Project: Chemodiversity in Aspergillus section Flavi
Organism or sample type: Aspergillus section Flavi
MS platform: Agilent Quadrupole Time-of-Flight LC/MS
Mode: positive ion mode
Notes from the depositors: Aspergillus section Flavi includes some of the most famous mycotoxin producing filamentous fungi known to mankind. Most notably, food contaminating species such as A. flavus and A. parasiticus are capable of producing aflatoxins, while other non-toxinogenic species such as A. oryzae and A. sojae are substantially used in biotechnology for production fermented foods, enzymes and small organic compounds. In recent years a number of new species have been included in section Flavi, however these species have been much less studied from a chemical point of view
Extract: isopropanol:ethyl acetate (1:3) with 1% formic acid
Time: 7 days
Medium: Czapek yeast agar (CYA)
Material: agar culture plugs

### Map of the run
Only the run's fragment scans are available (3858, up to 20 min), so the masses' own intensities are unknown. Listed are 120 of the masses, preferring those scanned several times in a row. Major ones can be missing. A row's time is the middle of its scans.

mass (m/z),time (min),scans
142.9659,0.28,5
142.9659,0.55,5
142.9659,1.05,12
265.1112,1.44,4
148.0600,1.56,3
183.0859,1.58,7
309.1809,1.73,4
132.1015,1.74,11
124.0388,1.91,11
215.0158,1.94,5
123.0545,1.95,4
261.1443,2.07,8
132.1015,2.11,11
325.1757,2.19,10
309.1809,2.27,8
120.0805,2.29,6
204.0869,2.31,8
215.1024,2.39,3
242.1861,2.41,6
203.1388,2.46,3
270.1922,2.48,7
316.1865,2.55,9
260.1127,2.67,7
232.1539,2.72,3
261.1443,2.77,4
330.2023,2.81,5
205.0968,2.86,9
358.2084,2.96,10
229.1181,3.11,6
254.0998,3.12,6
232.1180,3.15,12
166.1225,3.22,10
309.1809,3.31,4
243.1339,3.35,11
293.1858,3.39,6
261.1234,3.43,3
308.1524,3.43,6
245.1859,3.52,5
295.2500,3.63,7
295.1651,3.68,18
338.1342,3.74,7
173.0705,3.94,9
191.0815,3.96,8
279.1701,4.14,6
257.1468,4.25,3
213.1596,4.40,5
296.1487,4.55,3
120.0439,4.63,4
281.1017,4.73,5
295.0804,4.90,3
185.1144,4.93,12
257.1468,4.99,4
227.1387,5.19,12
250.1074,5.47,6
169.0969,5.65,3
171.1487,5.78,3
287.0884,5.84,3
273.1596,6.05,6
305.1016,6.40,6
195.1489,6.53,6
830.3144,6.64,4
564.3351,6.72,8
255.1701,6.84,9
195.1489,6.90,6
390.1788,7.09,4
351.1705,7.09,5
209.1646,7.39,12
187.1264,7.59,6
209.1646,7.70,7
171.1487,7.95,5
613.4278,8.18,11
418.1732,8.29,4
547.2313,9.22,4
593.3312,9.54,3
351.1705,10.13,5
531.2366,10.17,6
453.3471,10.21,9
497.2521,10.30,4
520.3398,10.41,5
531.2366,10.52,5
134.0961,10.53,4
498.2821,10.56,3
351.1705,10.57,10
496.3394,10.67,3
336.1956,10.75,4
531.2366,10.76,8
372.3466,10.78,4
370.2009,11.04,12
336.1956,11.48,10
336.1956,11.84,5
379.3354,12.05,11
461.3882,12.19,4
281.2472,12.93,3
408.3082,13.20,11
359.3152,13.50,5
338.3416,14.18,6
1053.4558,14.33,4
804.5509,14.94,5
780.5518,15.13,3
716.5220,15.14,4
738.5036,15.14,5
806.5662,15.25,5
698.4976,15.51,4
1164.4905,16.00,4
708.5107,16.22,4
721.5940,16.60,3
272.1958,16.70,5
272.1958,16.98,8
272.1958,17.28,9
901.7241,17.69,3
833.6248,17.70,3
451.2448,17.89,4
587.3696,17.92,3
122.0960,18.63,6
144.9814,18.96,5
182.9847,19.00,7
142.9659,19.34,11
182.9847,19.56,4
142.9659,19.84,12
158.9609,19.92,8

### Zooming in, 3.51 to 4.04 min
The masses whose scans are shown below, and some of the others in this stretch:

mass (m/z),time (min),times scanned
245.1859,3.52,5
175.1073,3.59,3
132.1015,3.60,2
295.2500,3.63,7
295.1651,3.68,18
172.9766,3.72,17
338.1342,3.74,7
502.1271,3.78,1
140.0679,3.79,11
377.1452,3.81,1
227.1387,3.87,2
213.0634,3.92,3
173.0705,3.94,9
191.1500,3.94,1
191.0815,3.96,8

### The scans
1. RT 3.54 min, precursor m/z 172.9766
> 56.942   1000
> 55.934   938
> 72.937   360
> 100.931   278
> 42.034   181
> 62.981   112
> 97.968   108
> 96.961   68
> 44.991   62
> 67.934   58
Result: Reads as inorganic or metal-containing ion. Confidence 0.80.

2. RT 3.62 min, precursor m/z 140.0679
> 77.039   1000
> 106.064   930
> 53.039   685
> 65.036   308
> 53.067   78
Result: Tentative composition C5H11NNaO2+. A better scan would help confirm this. Some main peaks are unassigned, so the spectrum may be mixed.

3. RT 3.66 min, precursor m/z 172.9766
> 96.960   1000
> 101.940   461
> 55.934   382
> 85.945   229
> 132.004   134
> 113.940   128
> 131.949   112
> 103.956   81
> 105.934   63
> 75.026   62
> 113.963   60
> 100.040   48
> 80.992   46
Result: Reads as inorganic or metal-containing ion. Confidence 0.80.

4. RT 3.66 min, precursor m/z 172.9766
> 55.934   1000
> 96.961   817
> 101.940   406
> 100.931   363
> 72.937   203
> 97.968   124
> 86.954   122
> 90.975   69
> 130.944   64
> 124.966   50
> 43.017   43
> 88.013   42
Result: Reads as inorganic or metal-containing ion. Confidence 0.80.

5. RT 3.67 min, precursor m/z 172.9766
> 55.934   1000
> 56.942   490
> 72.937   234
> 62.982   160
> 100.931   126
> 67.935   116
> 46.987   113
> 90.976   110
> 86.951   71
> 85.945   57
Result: Reads as inorganic or metal-containing ion. Confidence 0.80.

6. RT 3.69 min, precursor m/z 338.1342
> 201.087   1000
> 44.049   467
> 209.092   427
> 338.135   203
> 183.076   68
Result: Likely formula C15H19N3O6 ([M+H]+, ion C15H20N3O6+). Confidence 0.99. Class: Carboxylic acids and derivatives.
Annotated peaks:
- 44.049: C2H6N+
- 183.076: C8H11N2O3+
- 201.087: C8H13N2O4+
- 209.092: C10H13N2O3+
- 338.135: C15H20N3O6+ precursor

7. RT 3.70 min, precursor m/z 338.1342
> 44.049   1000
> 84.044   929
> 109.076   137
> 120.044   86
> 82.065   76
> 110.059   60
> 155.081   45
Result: Tentative composition C15H20N3O6+. Confidence 0.65. Class: Carboxylic acids and derivatives.
Annotated peaks:
- 44.049: C2H6N+
- 82.065: C5H8N+
- 84.044: C4H6NO+
- 109.076: C6H9N2+
- 120.044: C7H6NO+
- 155.081: C7H11N2O2+
Ranked candidates for C15H19N3O6 [M+H]+:
- CC(NC(CCC(N)=O)C(=O)O)C(=O)Nc1ccccc1C(=O)O, p=14%
- CC(NC(=O)CCC(N)C(=O)O)C(=O)Nc1ccccc1C(=O)O (in silico), p=3%
- other, p=83%

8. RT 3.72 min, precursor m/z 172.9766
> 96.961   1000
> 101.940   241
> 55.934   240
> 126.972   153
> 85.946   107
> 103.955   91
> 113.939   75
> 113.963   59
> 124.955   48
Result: Reads as inorganic or metal-containing ion. Confidence 0.80.

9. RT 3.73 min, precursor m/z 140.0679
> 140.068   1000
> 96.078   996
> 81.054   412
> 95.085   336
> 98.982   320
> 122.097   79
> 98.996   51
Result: Likely formula C5H11NO2 ([M+Na]+, ion C5H11NNaO2+). A better scan would help confirm this. Confidence 0.71.
Annotated peaks:
- 96.078: C4H11NNa+
- 140.068: C5H11NNaO2+ precursor

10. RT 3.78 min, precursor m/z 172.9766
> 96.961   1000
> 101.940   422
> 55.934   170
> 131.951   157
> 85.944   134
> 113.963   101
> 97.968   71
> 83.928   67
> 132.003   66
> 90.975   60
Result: Reads as inorganic or metal-containing ion. Confidence 0.80.

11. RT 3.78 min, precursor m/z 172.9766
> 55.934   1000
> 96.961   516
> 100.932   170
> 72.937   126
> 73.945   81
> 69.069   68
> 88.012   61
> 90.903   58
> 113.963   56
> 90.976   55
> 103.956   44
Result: Reads as inorganic or metal-containing ion. Confidence 0.80.

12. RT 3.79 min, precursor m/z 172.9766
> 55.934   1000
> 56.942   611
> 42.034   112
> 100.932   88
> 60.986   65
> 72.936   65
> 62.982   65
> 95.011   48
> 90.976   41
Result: Reads as inorganic or metal-containing ion. Confidence 0.80.

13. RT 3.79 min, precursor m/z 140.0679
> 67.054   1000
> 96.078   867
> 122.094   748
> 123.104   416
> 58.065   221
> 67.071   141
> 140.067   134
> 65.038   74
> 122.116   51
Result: Tentative composition C5H11NNaO2+. A better scan would help confirm this. Confidence 0.79.
Annotated peaks:
- 58.065: C3H8N+
- 65.038: C5H5+
- 67.054: C5H7+
- 96.078: C4H11NNa+
- 140.067: C5H11NNaO2+ precursor

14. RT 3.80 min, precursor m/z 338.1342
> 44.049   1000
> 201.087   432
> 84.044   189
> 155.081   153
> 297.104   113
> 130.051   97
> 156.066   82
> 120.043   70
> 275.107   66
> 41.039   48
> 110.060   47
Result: Tentative composition C15H20N3O6+. Confidence 0.65. Class: Carboxylic acids and derivatives.
Annotated peaks:
- 41.039: C3H5+
- 44.049: C2H6N+
- 84.044: C4H6NO+
- 110.060: C6H8NO+
- 130.051: C5H8NO3+
- 155.081: C7H11N2O2+
- 156.066: C7H10NO3+
- 201.087: C8H13N2O4+
Ranked candidates for C15H19N3O6 [M+H]+:
- CC(NC(CCC(N)=O)C(=O)O)C(=O)Nc1ccccc1C(=O)O, p=14%
- CC(NC(=O)CCC(N)C(=O)O)C(=O)Nc1ccccc1C(=O)O (in silico), p=3%
- other, p=83%

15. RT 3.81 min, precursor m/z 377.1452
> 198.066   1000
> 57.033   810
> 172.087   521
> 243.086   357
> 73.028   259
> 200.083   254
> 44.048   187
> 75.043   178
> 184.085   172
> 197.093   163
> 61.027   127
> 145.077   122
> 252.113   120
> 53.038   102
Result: Level 3: C17H20N4O6 | [M+H]+ | Riboflavin or isomer | c12nc(=O)nc(O)c-1nc1cc(C)c(C)cc1n2CC(O)C(O)C(O)CO. Class: Organoheterocyclic compounds > Pteridines and derivatives.
Annotated peaks:
- 53.038: C4H5+
- 57.033: C3H5O+
- 61.027: C2H5O2+
- 73.028: C3H5O2+
- 75.043: C3H7O2+
- 145.077: C9H9N2+
- 172.087: C10H10N3+
- 197.093: C12H11N3+•
- 198.066: C11H8N3O+
- 200.083: C13H12O2+•

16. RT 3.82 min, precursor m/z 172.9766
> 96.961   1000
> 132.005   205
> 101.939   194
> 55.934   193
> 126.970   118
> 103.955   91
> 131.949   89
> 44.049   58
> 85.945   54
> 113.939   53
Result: Reads as inorganic or metal-containing ion. Confidence 0.80.

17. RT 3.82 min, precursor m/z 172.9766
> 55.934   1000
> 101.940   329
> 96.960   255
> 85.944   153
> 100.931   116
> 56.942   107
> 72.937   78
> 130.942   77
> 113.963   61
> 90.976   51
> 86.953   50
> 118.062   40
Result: Reads as inorganic or metal-containing ion. Confidence 0.80.

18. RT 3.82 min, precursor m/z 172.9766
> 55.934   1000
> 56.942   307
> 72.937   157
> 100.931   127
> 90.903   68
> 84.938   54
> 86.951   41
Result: Reads as inorganic or metal-containing ion. Confidence 0.80.

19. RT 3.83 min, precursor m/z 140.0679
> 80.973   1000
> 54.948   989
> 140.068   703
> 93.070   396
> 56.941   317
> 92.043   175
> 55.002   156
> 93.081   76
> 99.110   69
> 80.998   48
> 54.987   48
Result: Tentative composition C5H11NNaO2+. A better scan would help confirm this. Some main peaks are unassigned, so the spectrum may be mixed.

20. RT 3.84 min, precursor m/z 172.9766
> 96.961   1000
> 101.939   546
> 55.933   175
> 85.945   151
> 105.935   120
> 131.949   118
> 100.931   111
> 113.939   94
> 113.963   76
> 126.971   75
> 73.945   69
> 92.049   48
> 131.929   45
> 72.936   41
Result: Reads as inorganic or metal-containing ion. Confidence 0.80.

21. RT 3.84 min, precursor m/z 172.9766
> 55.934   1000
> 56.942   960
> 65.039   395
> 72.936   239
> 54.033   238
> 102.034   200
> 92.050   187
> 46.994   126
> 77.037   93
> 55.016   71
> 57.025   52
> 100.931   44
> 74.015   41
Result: Probably not a sample metabolite as such: iron adduct ion, FeC4H7NO3+. Confidence 0.76.

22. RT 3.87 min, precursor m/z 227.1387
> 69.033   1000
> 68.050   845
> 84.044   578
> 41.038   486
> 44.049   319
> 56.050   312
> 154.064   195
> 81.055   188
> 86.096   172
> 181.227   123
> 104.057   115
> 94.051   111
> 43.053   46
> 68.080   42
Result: Likely formula C11H18N2O3 ([M+H]+, ion C11H19N2O3+). Confidence 0.81. Class: Carboxylic acids and derivatives.
Annotated peaks:
- 41.038: C3H5+
- 44.049: C2H6N+
- 56.050: C3H6N+
- 68.050: C4H6N+
- 69.033: C4H5O+
- 84.044: C4H6NO+
- 86.096: C5H12N+

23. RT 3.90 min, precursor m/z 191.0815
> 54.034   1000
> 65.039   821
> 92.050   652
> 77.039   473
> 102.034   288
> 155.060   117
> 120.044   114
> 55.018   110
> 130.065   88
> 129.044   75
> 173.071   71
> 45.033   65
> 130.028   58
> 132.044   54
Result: Neutral formula C10H10N2O2 ([M+H]+); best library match 2-[(1S)-1-hydroxyethyl]-1H-quinazolin-4-one, SMILES CC(O)c1nc(=O)c2ccccc2[nH]1. Stereochemistry is not determined. Compound class: Organoheterocyclic compounds > Diazanaphthalenes.
Annotated peaks:
- 45.033: C2H5O+
- 54.034: C3H4N+
- 55.018: C3H3O+
- 65.039: C5H5+
- 77.039: C6H5+ phenyl
- 92.050: C6H6N+
- 102.034: C7H4N+
- 120.044: C7H6NO+
- 129.044: C8H5N2+
- 130.065: C9H8N+
- 132.044: C8H6NO+
- 155.060: C10H7N2+
- 173.071: C10H9N2O+

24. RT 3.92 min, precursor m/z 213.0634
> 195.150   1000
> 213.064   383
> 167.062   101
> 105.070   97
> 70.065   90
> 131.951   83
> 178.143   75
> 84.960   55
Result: Comes out with scan 23, and the two masses fit one molecule, C10H10N2O2, as [M+H]+ there and [M+Na]+ here. That would make the ion C10H10N2NaO2+.

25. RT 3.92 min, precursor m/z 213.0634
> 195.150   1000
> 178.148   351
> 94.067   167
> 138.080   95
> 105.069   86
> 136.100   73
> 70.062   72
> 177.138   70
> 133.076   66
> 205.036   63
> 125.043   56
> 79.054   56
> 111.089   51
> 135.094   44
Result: Appears at about the same time as scan 23, and together they fit one molecule, C10H10N2O2, as [M+H]+ there and [M+Na]+ here. That would make the ion C10H10N2NaO2+.

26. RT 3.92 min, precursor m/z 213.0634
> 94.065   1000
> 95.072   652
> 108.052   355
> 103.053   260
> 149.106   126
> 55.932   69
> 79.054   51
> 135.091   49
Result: Elutes with scan 23, and the two masses fit one molecule, C10H10N2O2, as [M+H]+ there and [M+Na]+ here. Likely 2-[(1S)-1-hydroxyethyl]-1H-quinazolin-4-one, CC(O)c1nc(O)c2ccccc2n1 (C10H10N2O2, [M+Na]+). Confidence 0.80. Class: Diazanaphthalenes. Another ion of the same compound would help confirm this.
Annotated peaks:
- 79.054: C6H7+
- 94.065: C6H8N+
- 103.053: C8H7+

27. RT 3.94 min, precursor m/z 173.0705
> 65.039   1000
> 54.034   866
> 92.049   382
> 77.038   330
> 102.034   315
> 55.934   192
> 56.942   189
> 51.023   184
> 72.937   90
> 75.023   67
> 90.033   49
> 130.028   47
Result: Comes out with scan 23, and the two masses fit one molecule, C10H10N2O2, as [M+H]+ there and [M+H-H2O]+ here. So this ion is probably C10H9N2O+.
Annotated peaks:
- 51.023: C4H3+
- 54.034: C3H4N+
- 65.039: C5H5+
- 77.038: C6H5+
- 90.033: C6H4N+
- 92.049: C6H6N+
- 102.034: C7H4N+
Ranked candidates:
- 2-ethenyl-3H-quinazolin-4-one, C=Cc1nc2ccccc2c(=O)[nH]1 as [M+H]+, p=15%
- 2-[(1S)-1-hydroxyethyl]-1H-quinazolin-4-one, CC(O)c1nc(O)c2ccccc2n1 as [M+H-H2O]+, p=12%
- 1,2-dihydroazeto[2,1-b]quinazolin-8-one, O=c1c2ccccc2nc2n1CC2 as [M+H]+, p=11%
- other, p=62%

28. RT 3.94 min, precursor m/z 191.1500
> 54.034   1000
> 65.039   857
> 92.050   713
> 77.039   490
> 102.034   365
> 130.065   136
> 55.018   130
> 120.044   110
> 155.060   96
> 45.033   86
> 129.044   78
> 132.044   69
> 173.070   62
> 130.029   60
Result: Low-mass fragments fit 54.034 C3H4N+. Tentative formulas, best first: C7H19N4O2+, score 0.33.

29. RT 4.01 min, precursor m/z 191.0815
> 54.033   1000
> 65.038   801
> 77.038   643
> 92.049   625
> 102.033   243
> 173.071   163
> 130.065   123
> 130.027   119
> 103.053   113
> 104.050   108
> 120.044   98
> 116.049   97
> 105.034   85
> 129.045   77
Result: Level 3: C10H10N2O2 | [M+H]+ | 2-[(1S)-1-hydroxyethyl]-1H-quinazolin-4-one or isomer | CC(O)c1nc(=O)c2ccccc2[nH]1. (Organoheterocyclic compounds > Diazanaphthalenes).
Annotated peaks:
- 54.033: C3H4N+
- 65.038: C5H5+
- 77.038: C6H5+
- 92.049: C6H6N+
- 102.033: C7H4N+
- 103.053: C8H7+
- 104.050: C7H6N+
- 105.034: C7H5O+
- 120.044: C7H6NO+
- 129.045: C8H5N2+
- 130.065: C9H8N+
- 173.071: C10H9N2O+

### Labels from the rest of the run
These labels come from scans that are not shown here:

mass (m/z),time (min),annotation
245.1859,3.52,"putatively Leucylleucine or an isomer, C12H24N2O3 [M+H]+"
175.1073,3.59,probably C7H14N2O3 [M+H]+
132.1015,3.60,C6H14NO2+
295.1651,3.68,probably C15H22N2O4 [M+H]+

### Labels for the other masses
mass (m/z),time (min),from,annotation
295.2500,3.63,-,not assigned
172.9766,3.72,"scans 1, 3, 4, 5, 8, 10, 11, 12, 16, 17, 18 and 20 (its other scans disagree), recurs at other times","probably an inorganic or metal-containing ion (perhaps background, or a peak's tail)"
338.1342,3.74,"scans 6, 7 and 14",probably C15H19N3O6 [M+H]+
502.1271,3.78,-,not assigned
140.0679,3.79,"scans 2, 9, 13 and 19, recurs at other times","probably C5H11NO2 [M+Na]+ (perhaps background, or a peak's tail)"
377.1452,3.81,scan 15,"tentatively Riboflavin or an isomer, C17H20N4O6 [M+H]+"
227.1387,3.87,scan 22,probably C11H18N2O3 [M+H]+
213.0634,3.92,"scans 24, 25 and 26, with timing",probably [M+Na]+ of the molecule that gives 191.0815 (putatively 2-[(1S)-1-hydroxyethyl]-1H-quinazolin-4-one)
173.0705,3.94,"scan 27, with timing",probably [M+H-H2O]+ of the molecule that gives 191.0815 (putatively 2-[(1S)-1-hydroxyethyl]-1H-quinazolin-4-one)
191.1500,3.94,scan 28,not assigned
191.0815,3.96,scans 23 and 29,"putatively 2-[(1S)-1-hydroxyethyl]-1H-quinazolin-4-one, C10H10N2O2 [M+H]+"

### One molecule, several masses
- At 3.96 min, 3 masses probably come from one molecule, putatively 2-[(1S)-1-hydroxyethyl]-1H-quinazolin-4-one (C10H10N2O2): 191.0815 [M+H]+, 213.0634 [M+Na]+ and 173.0705 [M+H-H2O]+.